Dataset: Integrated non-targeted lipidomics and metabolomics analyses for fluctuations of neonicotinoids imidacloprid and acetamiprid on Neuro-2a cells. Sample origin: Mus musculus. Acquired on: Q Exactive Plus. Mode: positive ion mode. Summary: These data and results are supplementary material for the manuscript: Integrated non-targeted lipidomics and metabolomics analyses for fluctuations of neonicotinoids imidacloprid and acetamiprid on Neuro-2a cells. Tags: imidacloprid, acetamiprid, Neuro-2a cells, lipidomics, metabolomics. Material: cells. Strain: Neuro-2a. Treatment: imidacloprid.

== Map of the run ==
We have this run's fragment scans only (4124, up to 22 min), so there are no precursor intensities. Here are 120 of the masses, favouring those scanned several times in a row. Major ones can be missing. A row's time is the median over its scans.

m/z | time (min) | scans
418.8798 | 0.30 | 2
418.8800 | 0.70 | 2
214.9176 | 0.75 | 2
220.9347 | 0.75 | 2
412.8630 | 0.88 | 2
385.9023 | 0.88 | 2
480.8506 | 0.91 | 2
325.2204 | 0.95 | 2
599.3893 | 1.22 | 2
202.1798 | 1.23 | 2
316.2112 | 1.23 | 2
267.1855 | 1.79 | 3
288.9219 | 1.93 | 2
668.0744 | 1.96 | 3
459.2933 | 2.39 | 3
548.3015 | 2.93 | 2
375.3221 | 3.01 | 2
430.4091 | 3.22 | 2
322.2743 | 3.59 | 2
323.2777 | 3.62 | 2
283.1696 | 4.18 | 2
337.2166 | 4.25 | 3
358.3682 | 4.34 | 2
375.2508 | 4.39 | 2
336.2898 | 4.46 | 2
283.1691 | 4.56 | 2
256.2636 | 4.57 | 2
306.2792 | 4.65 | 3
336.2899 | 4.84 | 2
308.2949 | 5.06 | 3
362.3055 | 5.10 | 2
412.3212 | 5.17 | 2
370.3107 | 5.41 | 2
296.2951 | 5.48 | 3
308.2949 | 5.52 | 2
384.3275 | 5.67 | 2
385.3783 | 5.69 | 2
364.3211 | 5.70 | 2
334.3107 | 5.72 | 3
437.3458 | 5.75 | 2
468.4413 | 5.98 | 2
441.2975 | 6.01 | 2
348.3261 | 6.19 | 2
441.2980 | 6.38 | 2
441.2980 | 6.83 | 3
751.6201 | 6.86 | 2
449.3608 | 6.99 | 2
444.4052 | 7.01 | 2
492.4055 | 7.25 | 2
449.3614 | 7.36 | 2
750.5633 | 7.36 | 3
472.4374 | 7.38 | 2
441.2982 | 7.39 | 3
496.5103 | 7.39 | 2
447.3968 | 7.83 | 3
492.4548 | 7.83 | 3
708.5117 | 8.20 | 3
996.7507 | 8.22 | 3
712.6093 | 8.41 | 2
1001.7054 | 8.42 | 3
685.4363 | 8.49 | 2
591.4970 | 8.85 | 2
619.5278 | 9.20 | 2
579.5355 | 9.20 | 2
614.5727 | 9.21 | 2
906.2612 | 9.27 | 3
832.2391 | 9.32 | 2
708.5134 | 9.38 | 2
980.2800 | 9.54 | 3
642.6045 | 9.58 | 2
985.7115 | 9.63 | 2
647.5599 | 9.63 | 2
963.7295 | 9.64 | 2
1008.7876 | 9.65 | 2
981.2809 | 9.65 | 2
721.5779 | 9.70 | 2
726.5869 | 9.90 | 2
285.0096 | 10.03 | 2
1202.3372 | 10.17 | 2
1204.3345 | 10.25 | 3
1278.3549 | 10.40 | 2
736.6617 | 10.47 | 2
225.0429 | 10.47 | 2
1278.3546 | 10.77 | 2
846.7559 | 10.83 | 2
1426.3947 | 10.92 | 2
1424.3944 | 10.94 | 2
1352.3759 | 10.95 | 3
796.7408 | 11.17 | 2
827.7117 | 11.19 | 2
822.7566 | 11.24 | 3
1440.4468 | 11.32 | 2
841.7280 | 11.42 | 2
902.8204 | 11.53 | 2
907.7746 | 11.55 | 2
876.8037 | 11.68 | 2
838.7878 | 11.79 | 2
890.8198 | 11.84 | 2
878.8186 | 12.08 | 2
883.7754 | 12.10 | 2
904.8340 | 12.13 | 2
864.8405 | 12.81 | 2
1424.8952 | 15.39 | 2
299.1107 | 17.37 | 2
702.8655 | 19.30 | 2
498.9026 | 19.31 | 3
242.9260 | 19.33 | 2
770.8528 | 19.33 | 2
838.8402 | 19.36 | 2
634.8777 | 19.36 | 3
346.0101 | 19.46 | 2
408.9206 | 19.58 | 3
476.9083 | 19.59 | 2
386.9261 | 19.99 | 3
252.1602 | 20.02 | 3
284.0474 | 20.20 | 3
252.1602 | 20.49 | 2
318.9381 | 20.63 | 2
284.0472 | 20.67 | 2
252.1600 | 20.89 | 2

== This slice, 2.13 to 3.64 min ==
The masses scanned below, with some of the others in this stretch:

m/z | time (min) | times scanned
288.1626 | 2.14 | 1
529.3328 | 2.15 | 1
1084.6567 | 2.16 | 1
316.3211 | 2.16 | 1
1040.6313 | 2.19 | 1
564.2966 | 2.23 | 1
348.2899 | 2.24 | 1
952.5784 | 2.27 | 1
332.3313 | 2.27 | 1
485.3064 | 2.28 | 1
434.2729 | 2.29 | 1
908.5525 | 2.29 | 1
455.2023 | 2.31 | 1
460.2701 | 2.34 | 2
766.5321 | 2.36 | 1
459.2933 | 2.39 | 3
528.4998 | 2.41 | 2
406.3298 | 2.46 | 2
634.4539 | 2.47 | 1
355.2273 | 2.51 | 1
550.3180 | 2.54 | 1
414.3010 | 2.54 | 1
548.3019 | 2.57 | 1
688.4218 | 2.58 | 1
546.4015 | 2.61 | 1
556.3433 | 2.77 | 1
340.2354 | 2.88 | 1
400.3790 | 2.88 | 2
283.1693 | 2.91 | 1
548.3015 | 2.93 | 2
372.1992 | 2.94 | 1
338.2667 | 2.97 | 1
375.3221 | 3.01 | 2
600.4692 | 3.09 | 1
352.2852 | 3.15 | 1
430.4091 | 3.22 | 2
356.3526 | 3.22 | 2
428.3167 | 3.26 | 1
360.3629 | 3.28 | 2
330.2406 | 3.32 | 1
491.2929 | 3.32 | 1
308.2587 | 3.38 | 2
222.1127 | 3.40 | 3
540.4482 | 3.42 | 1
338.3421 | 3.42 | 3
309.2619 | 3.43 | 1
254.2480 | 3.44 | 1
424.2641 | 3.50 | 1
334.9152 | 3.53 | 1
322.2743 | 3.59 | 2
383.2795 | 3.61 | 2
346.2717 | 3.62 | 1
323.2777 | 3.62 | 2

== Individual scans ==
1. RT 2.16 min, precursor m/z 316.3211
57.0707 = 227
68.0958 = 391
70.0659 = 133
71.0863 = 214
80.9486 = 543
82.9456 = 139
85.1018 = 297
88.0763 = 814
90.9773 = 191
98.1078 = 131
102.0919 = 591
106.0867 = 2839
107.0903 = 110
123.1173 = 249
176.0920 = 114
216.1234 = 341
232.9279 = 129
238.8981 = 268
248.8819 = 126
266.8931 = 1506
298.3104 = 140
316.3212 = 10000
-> Composition C19H42NO2+; not identified further. Estimated probability 0.96.
Peak formulas, by exact mass: 57.0707 = C4H9+; 71.0863 = C5H11+; 85.1018 = C6H13+; 298.3104 = C19H40NO+ (H2O lost); 316.3212 = C19H42NO2+ precursor

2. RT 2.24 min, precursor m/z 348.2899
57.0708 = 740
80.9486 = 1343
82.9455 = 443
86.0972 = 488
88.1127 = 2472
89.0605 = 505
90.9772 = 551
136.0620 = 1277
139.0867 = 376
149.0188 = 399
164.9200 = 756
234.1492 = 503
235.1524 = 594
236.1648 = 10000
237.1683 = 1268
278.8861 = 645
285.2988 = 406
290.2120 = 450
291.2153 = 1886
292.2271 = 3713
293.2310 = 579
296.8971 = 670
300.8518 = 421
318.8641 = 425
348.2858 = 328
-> Composition C22H38NO2+; not identified further. Estimated probability 0.98. Class: Benzene and substituted derivatives.
Peak formulas, by exact mass: 57.0708 = C4H9+; 86.0972 = C5H12N+; 88.1127 = C5H14N+; 234.1492 = C14H20NO2+; 236.1648 = C14H22NO2+; 290.2120 = C18H28NO2+ (C4H10 lost); 292.2271 = C18H30NO2+ (C4H8 lost)

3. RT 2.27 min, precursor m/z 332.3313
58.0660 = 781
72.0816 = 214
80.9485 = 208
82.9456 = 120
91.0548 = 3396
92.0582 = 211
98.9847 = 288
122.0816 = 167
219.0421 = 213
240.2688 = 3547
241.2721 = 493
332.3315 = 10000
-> Benzyl-dimethyl-tetradecylammonium, CCCCCCCCCCCCCC[N+](C)(C)Cc1ccccc1 or a close isomer (C23H42N, [M]+). Estimated probability 0.94. Class: Benzene and substituted derivatives.
Peak formulas, by exact mass: 58.0660 = C3H8N+; 72.0816 = C4H10N+; 91.0548 = C7H7+; 240.2688 = C16H34N+ (C7H8 lost); 332.3315 = C23H42N+ precursor

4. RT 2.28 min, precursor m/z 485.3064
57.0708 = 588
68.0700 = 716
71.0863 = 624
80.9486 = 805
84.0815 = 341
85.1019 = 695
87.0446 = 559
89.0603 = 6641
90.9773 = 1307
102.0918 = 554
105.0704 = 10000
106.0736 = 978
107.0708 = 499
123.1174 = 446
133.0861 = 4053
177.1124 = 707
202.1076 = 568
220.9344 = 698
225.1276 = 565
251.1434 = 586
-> Fragments with one fitting formula: 105.0704 C8H9+, 102.0918 C5H12NO+, 89.0603 C4H9O2+, 87.0446 C4H7O2+, 85.1019 C6H13+, 71.0863 C5H11+, 57.0708 C4H9+. No formula scored well. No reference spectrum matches.

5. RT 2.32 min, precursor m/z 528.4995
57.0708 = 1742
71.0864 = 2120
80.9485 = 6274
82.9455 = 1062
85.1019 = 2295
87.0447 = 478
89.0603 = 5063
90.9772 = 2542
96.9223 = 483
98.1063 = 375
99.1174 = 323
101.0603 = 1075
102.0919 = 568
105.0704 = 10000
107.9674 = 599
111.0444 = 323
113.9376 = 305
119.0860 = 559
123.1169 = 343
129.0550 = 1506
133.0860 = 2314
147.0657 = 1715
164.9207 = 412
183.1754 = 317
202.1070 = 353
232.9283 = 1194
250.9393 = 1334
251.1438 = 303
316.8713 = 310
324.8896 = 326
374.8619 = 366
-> Composition C32H66NO4+; not identified further. This ion alone may not settle the call. Estimated probability 0.91.
Peak formulas, by exact mass: 57.0708 = C4H9+; 71.0864 = C5H11+; 85.1019 = C6H13+; 87.0447 = C4H7O2+; 101.0603 = C5H9O2+; 105.0704 = C8H9+; 119.0860 = C9H11+; 129.0550 = C6H9O3+; 147.0657 = C6H11O4+

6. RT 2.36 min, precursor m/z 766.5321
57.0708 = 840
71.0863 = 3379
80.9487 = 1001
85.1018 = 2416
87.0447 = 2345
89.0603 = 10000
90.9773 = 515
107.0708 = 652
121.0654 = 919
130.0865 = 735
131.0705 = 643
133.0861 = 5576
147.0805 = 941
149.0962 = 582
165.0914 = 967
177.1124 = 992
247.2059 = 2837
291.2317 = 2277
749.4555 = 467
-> Tentatively CCCCCCCCCc1ccc(OCCOCCOCCOCCOCCOCCOCCOCCOCCOCCOCCOCCO)cc1 or a related isomer (C39H72O13, [M+NH4]+). Estimated probability 0.53. Class: Phenol ethers.
Ranked candidates for C39H72O13 [M+NH4]+: CCCCCCCCCc1ccc(OCCOCCOCCOCCOCCOCCOCCOCCOCCOCCOCCOCCO)cc1: 34%; CCCCCCC(C)(C)c1ccc(OCCOCCOCCOCCOCCOCCOCCOCCOCCOCCOCCOCCO)cc1: 10%; CCC(C)CCC(CC)c1ccc(OCCOCCOCCOCCOCCOCCOCCOCCOCCOCCOCCOCCO)cc1: 6%; CCCCC(CCCC)c1ccc(OCCOCCOCCOCCOCCOCCOCCOCCOCCOCCOCCOCCO)cc1: 3%; something else: 47%
Peak formulas, by exact mass: 57.0708 = C4H9+; 71.0863 = C5H11+; 85.1018 = C6H13+; 87.0447 = C4H7O2+; 89.0603 = C4H9O2+; 107.0708 = C4H11O3+; 121.0654 = C8H9O+; 131.0705 = C6H11O3+; 133.0861 = C6H13O3+; 147.0805 = C10H11O+; 149.0962 = C10H13O+; 165.0914 = C10H13O2+; 177.1124 = C8H17O4+; 247.2059 = C17H27O+

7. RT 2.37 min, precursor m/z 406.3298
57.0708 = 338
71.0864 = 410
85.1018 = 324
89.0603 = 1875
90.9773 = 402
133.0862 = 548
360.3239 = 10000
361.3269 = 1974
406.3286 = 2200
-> Composition C23H45NNaO3+; not identified further. This ion alone may not settle the call. Estimated probability 0.97.
Peak formulas, by exact mass: 71.0864 = C5H11+; 360.3239 = C22H43NNaO+ (CH2O2 lost); 406.3286 = C23H45NNaO3+ precursor

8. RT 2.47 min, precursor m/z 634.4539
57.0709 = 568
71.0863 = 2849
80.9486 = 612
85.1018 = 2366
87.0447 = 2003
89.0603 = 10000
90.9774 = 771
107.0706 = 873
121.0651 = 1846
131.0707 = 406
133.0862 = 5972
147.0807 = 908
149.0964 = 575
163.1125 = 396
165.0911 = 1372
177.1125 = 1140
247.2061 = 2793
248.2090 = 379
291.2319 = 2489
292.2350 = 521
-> Putatively Nonoxynol-9 (C33H60O10, [M+NH4]+): CCCCCCCCCc1ccc(OCCOCCOCCOCCOCCOCCOCCOCCOCCO)cc1.
Peak formulas, by exact mass: 57.0709 = C4H9+ from *CCCC; 71.0863 = C5H11+ from *CCCCC; 85.1018 = C6H13+ from *CCCCCC; 87.0447 = C4H7O2+; 89.0603 = C4H9O2+ from *CCOCCO; 107.0706 = C4H11O3+ from *OCCOCCO; 121.0651 = C8H9O+; 131.0707 = C6H11O3+; 133.0862 = C6H13O3+ from *CCOCCOCCO; 147.0807 = C10H11O+; 149.0964 = C10H13O+; 163.1125 = C11H15O+; 165.0911 = C10H13O2+; 177.1125 = C8H17O4+ from *CCOCCOCCOCCO; 247.2061 = C17H27O+ from *CCOc1ccc(CCCCCCCCC)cc1; 291.2319 = C19H31O2+ from *CCOCCOc1ccc(CCCCCCCCC)cc1

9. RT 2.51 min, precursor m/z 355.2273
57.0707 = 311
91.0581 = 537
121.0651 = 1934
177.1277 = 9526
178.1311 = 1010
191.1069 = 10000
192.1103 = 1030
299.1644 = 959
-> C23H31O3+; most likely C23H30O3 as [M+H]+. No structure assigned. Estimated probability 0.96. Class: Benzene and substituted derivatives.
Ranked candidates for C23H30O3 [M+H]+: Cc1cc(C(C)(C)C)cc(Cc2cc(C(C)(C)C)cc(C=O)c2O)c1O: 14%; something else: 86%
Peak formulas, by exact mass: 121.0651 = C8H9O+; 177.1277 = C12H17O+; 191.1069 = C12H15O2+; 299.1644 = C19H23O3+ (C4H8 lost)

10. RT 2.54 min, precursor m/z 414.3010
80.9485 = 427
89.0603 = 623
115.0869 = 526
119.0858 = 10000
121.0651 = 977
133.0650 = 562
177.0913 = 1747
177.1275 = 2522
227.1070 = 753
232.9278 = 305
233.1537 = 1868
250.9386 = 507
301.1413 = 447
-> Composition C26H40NO3+; not identified further. Estimated probability 0.95.
Peak formulas, by exact mass: 119.0858 = C9H11+; 121.0651 = C8H9O+; 133.0650 = C9H9O+; 177.0913 = C11H13O2+; 177.1275 = C12H17O+; 227.1070 = C15H15O2+; 233.1537 = C15H21O2+

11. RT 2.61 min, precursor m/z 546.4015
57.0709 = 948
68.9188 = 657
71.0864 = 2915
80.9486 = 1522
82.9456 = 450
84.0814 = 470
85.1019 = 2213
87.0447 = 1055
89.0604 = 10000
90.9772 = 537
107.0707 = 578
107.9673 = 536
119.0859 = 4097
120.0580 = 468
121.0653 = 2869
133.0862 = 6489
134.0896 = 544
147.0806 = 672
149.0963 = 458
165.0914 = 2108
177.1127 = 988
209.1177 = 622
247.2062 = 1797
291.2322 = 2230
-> C29H56NO8+; most likely C29H52O8 as [M+NH4]+. No structure assigned. Estimated probability 0.95. Class: Phenol ethers.
Ranked candidates for C29H52O8 [M+NH4]+: CCCCCCCCCc1ccc(OCCOCCOCCOCCOCCOCCOCCO)cc1: 49%; CCCCCCC(C)(C)c1ccc(OCCOCCOCCOCCOCCOCCOCCO)cc1: 6%; CCC(C)CCC(CC)c1ccc(OCCOCCOCCOCCOCCOCCOCCO)cc1: 5%; CC(C)CCCCCCc1ccc(OCCOCCOCCOCCOCCOCCOCCO)cc1: 3%; something else: 37%
Peak formulas, by exact mass: 57.0709 = C4H9+; 71.0864 = C5H11+; 85.1019 = C6H13+; 87.0447 = C4H7O2+; 107.0707 = C4H11O3+; 119.0859 = C9H11+; 121.0653 = C8H9O+; 147.0806 = C10H11O+; 149.0963 = C10H13O+; 165.0914 = C10H13O2+; 209.1177 = C12H17O3+; 247.2062 = C17H27O+; 291.2322 = C19H31O2+

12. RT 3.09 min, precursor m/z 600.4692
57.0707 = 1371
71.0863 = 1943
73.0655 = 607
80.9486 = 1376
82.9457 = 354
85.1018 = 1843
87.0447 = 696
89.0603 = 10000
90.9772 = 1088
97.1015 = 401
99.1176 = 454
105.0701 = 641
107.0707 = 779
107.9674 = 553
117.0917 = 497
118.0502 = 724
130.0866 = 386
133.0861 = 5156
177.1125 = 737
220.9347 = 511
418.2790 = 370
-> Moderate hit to Polidocanol, CCCCCCCCCCCCOCCOCCOCCOCCOCCOCCOCCOCCOCCO; C30H62O10 as [M+NH4]+. The formula is firmer than the structure. Chain isomers are possible. Compound class: Organic oxygen compounds / Organooxygen compounds.
Peak formulas, by exact mass: 57.0707 = C4H9+; 71.0863 = C5H11+; 73.0655 = C4H9O+; 85.1018 = C6H13+; 87.0447 = C4H7O2+; 89.0603 = C4H9O2+; 97.1015 = C7H13+; 99.1176 = C7H15+; 107.0707 = C4H11O3+; 117.0917 = C6H13O2+; 133.0861 = C6H13O3+; 177.1125 = C8H17O4+

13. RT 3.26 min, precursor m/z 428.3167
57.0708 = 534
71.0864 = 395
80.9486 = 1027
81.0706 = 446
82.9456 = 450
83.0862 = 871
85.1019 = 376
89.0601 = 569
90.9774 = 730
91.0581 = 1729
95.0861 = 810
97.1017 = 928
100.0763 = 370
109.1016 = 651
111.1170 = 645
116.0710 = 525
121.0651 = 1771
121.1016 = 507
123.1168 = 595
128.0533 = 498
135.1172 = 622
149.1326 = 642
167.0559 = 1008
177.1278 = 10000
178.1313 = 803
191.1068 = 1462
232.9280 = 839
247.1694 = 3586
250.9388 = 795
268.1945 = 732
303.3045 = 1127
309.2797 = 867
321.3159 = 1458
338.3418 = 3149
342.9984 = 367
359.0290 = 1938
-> Composition C27H42NO3+; not identified further. Estimated probability 0.93.
Peak formulas, by exact mass: 57.0708 = C4H9+; 81.0706 = C6H9+; 83.0862 = C6H11+; 95.0861 = C7H11+; 97.1017 = C7H13+; 109.1016 = C8H13+; 111.1170 = C8H15+; 116.0710 = C5H10NO2+; 121.0651 = C8H9O+; 121.1016 = C9H13+; 135.1172 = C10H15+; 149.1326 = C11H17+; 177.1278 = C12H17O+; 191.1068 = C12H15O2+; 247.1694 = C16H23O2+; 303.3045 = C22H39+; 309.2797 = C20H37O2+

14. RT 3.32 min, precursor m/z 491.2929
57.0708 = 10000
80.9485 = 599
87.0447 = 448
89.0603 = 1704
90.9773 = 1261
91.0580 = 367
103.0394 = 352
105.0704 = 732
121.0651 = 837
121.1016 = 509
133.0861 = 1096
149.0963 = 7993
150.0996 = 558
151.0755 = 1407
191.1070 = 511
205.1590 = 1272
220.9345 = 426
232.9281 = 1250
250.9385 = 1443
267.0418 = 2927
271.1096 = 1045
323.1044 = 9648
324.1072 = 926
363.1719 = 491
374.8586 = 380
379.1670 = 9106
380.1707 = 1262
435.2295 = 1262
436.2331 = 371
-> C28H44O5P+; most likely C28H43O5P as [M+H]+. No structure assigned. Estimated probability 0.92.
Peak formulas, by exact mass: 57.0708 = C4H9+; 87.0447 = C4H7O2+; 105.0704 = C8H9+; 121.0651 = C8H9O+; 121.1016 = C9H13+; 149.0963 = C10H13O+; 151.0755 = C9H11O2+; 191.1070 = C12H15O2+; 205.1590 = C14H21O+; 267.0418 = C12H12O5P+; 271.1096 = C13H20O4P+; 323.1044 = C16H20O5P+; 363.1719 = C20H28O4P+; 379.1670 = C20H28O5P+; 435.2295 = C24H36O5P+ (C4H8 lost)

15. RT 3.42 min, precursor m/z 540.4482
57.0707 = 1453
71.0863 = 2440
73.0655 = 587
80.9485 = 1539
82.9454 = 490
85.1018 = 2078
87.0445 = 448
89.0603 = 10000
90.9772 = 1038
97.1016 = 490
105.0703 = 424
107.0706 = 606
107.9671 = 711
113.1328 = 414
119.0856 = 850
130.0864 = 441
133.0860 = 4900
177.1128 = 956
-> C28H62NO8+; most likely C28H58O8 as [M+NH4]+. No structure assigned. Estimated probability 0.94. Class: Organooxygen compounds.
Ranked candidates for C28H58O8 [M+NH4]+: CCCCCCCCCCCCCCOCCOCCOCCOCCOCCOCCOCCO: 57%; something else: 43%
Peak formulas, by exact mass: 57.0707 = C4H9+; 71.0863 = C5H11+; 73.0655 = C4H9O+; 85.1018 = C6H13+; 87.0445 = C4H7O2+; 97.1016 = C7H13+; 105.0703 = C8H9+; 107.0706 = C4H11O3+; 113.1328 = C8H17+; 119.0856 = C9H11+

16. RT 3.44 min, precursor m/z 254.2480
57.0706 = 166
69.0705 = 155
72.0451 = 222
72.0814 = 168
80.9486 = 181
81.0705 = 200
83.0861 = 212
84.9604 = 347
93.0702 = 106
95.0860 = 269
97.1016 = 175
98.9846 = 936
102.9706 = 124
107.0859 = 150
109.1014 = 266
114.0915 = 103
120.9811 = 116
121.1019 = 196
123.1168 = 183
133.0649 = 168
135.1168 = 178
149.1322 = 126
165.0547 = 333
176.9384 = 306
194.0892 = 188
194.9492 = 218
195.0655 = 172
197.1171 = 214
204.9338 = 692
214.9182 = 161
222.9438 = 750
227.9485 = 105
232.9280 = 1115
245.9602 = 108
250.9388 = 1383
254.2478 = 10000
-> Best ion formula, uncertain: C16H32NO+. The call may need more than this one scan.

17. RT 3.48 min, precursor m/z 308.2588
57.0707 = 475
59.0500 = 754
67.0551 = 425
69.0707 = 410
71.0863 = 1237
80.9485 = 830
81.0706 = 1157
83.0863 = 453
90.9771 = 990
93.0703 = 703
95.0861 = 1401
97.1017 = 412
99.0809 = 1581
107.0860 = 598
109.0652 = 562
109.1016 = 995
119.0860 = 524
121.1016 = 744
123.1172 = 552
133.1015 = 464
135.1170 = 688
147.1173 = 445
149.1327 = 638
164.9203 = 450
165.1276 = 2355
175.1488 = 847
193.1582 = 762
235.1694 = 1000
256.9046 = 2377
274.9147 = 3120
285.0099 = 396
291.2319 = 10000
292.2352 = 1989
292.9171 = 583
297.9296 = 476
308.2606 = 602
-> Composition C19H34NO2+; not identified further. Estimated probability 0.97.
Peak formulas, by exact mass: 57.0707 = C4H9+; 59.0500 = C3H7O+; 67.0551 = C5H7+; 69.0707 = C5H9+; 71.0863 = C5H11+; 81.0706 = C6H9+; 83.0863 = C6H11+; 93.0703 = C7H9+; 95.0861 = C7H11+; 97.1017 = C7H13+; 99.0809 = C6H11O+; 107.0860 = C8H11+; 109.0652 = C7H9O+; 109.1016 = C8H13+; 119.0860 = C9H11+; 121.1016 = C9H13+; 133.1015 = C10H13+; 135.1170 = C10H15+; 147.1173 = C11H15+; 149.1327 = C11H17+; 165.1276 = C11H17O+; 175.1488 = C13H19+; 235.1694 = C15H23O2+ (C4H11N lost); 291.2319 = C19H31O2+ (NH3 lost); 308.2606 = C19H34NO2+ precursor

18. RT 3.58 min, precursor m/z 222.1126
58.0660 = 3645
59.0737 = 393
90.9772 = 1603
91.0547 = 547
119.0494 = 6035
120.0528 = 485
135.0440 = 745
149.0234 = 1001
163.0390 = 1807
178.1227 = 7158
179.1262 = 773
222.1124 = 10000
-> Composition C12H16NO3+; not identified further. Estimated probability 1.00.
Ranked candidates for C12H16NO3 [M]+: C[N+](C)(C)CC(=O)c1ccc(C(=O)O)cc1 (in silico): 9%; C[N+](C)(C)C(C(=O)O)C(=O)c1ccccc1 (in silico): 7%; something else: 84%
Peak formulas, by exact mass: 58.0660 = C3H8N+; 91.0547 = C7H7+; 119.0494 = C8H7O+; 135.0440 = C8H7O2+ (C4H9NO lost); 149.0234 = C8H5O3+ (C4H11N lost); 163.0390 = C9H7O3+ (C3H9N lost); 178.1227 = C11H16NO+ (CO2 lost); 222.1124 = C12H16NO3+ precursor

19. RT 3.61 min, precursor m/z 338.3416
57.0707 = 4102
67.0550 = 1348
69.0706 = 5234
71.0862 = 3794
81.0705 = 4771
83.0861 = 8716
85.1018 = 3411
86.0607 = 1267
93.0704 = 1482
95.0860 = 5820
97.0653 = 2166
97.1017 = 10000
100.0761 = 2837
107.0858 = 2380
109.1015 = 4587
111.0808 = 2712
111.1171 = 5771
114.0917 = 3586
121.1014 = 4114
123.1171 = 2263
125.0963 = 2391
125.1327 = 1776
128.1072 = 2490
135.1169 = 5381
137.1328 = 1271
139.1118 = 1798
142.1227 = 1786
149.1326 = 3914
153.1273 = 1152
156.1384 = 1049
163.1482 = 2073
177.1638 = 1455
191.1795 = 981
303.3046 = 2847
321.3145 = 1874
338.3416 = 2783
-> Composition C22H44NO+; not identified further. Estimated probability 1.00. Class: Fatty Acyls.
Peak formulas, by exact mass: 57.0707 = C4H9+; 67.0550 = C5H7+; 69.0706 = C5H9+; 71.0862 = C5H11+; 81.0705 = C6H9+; 83.0861 = C6H11+; 85.1018 = C6H13+; 86.0607 = C4H8NO+; 93.0704 = C7H9+; 95.0860 = C7H11+; 97.0653 = C6H9O+; 97.1017 = C7H13+; 100.0761 = C5H10NO+; 107.0858 = C8H11+; 109.1015 = C8H13+; 111.0808 = C7H11O+; 111.1171 = C8H15+; 114.0917 = C6H12NO+; 121.1014 = C9H13+; 125.0963 = C8H13O+; 125.1327 = C9H17+; 128.1072 = C7H14NO+; 135.1169 = C10H15+; 137.1328 = C10H17+; 139.1118 = C9H15O+; 142.1227 = C8H16NO+; 149.1326 = C11H17+; 153.1273 = C10H17O+; 156.1384 = C9H18NO+; 163.1482 = C12H19+; 177.1638 = C13H21+; 303.3046 = C22H39+ (H2O + NH3 lost); 338.3416 = C22H44NO+ precursor

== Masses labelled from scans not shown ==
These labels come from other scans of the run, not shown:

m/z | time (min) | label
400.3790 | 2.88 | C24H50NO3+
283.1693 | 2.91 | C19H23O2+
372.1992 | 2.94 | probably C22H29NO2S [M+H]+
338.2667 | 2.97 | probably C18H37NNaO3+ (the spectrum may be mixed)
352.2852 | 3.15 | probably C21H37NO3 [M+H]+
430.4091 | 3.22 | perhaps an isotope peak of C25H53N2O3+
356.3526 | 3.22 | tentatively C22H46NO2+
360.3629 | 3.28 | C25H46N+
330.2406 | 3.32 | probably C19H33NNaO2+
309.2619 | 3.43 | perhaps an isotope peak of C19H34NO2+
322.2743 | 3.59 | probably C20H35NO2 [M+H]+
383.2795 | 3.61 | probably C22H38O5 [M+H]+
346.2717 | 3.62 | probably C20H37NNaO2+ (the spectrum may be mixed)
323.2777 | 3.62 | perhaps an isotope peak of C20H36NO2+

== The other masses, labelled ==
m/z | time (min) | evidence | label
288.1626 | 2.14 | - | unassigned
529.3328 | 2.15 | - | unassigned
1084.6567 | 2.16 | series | likely an ethoxylated polymer, in a series 44.026 Da apart in neutral mass
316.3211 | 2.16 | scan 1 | C19H42NO2+
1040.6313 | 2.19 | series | likely an ethoxylated polymer, in a series 44.026 Da apart in neutral mass
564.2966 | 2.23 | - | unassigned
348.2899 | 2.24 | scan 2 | C22H38NO2+
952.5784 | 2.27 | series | likely an ethoxylated polymer, in a series 44.026 Da apart in neutral mass
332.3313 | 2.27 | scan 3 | Benzyl-dimethyl-tetradecylammonium or an isomer, C23H42N [M]+, usually a lab contaminant
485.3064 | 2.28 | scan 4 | unassigned
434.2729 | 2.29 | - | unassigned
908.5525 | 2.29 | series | likely an ethoxylated polymer, in a series 44.026 Da apart in neutral mass
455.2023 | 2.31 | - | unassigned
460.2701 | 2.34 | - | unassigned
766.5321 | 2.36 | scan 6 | tentatively CCCCCCCCCc1ccc(OCCOCCOCCOCCOCCOCCOCCOCCOCCOCCOCCOCCO)cc1 or an isomer, C39H72O13 [M+NH4]+, usually a lab contaminant
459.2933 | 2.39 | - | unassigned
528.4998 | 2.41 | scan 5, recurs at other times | probably C32H66NO4+ (perhaps background, or a peak's tail)
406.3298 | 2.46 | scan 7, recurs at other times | probably C23H45NNaO3+ (perhaps background, or a peak's tail)
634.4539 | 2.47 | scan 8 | putatively Nonoxynol-9, C33H60O10 [M+NH4]+, usually a lab contaminant
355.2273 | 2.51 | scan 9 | probably C23H30O3 [M+H]+
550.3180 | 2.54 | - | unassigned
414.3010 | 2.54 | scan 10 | C26H40NO3+
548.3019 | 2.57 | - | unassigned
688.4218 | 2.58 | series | likely an ethoxylated polymer, in a series 44.026 Da apart in neutral mass
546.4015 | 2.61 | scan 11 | probably C29H52O8 [M+NH4]+, in a PEG-type series, so probably a contaminant
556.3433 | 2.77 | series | likely an ethoxylated polymer, in a series 44.026 Da apart in neutral mass
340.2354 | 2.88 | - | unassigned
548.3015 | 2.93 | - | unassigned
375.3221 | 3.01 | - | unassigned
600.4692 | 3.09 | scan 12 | tentatively Polidocanol or an isomer, C30H62O10 [M+NH4]+, usually a lab contaminant
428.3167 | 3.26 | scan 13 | C27H42NO3+
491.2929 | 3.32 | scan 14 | probably C28H43O5P [M+H]+
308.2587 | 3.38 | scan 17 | C19H34NO2+
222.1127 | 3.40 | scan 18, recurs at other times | C12H16NO3+ (perhaps background, or a peak's tail)
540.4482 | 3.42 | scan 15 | probably C28H58O8 [M+NH4]+
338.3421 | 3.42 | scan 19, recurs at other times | C22H44NO+ (perhaps background, or a peak's tail)
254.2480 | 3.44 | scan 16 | tentatively C16H32NO+
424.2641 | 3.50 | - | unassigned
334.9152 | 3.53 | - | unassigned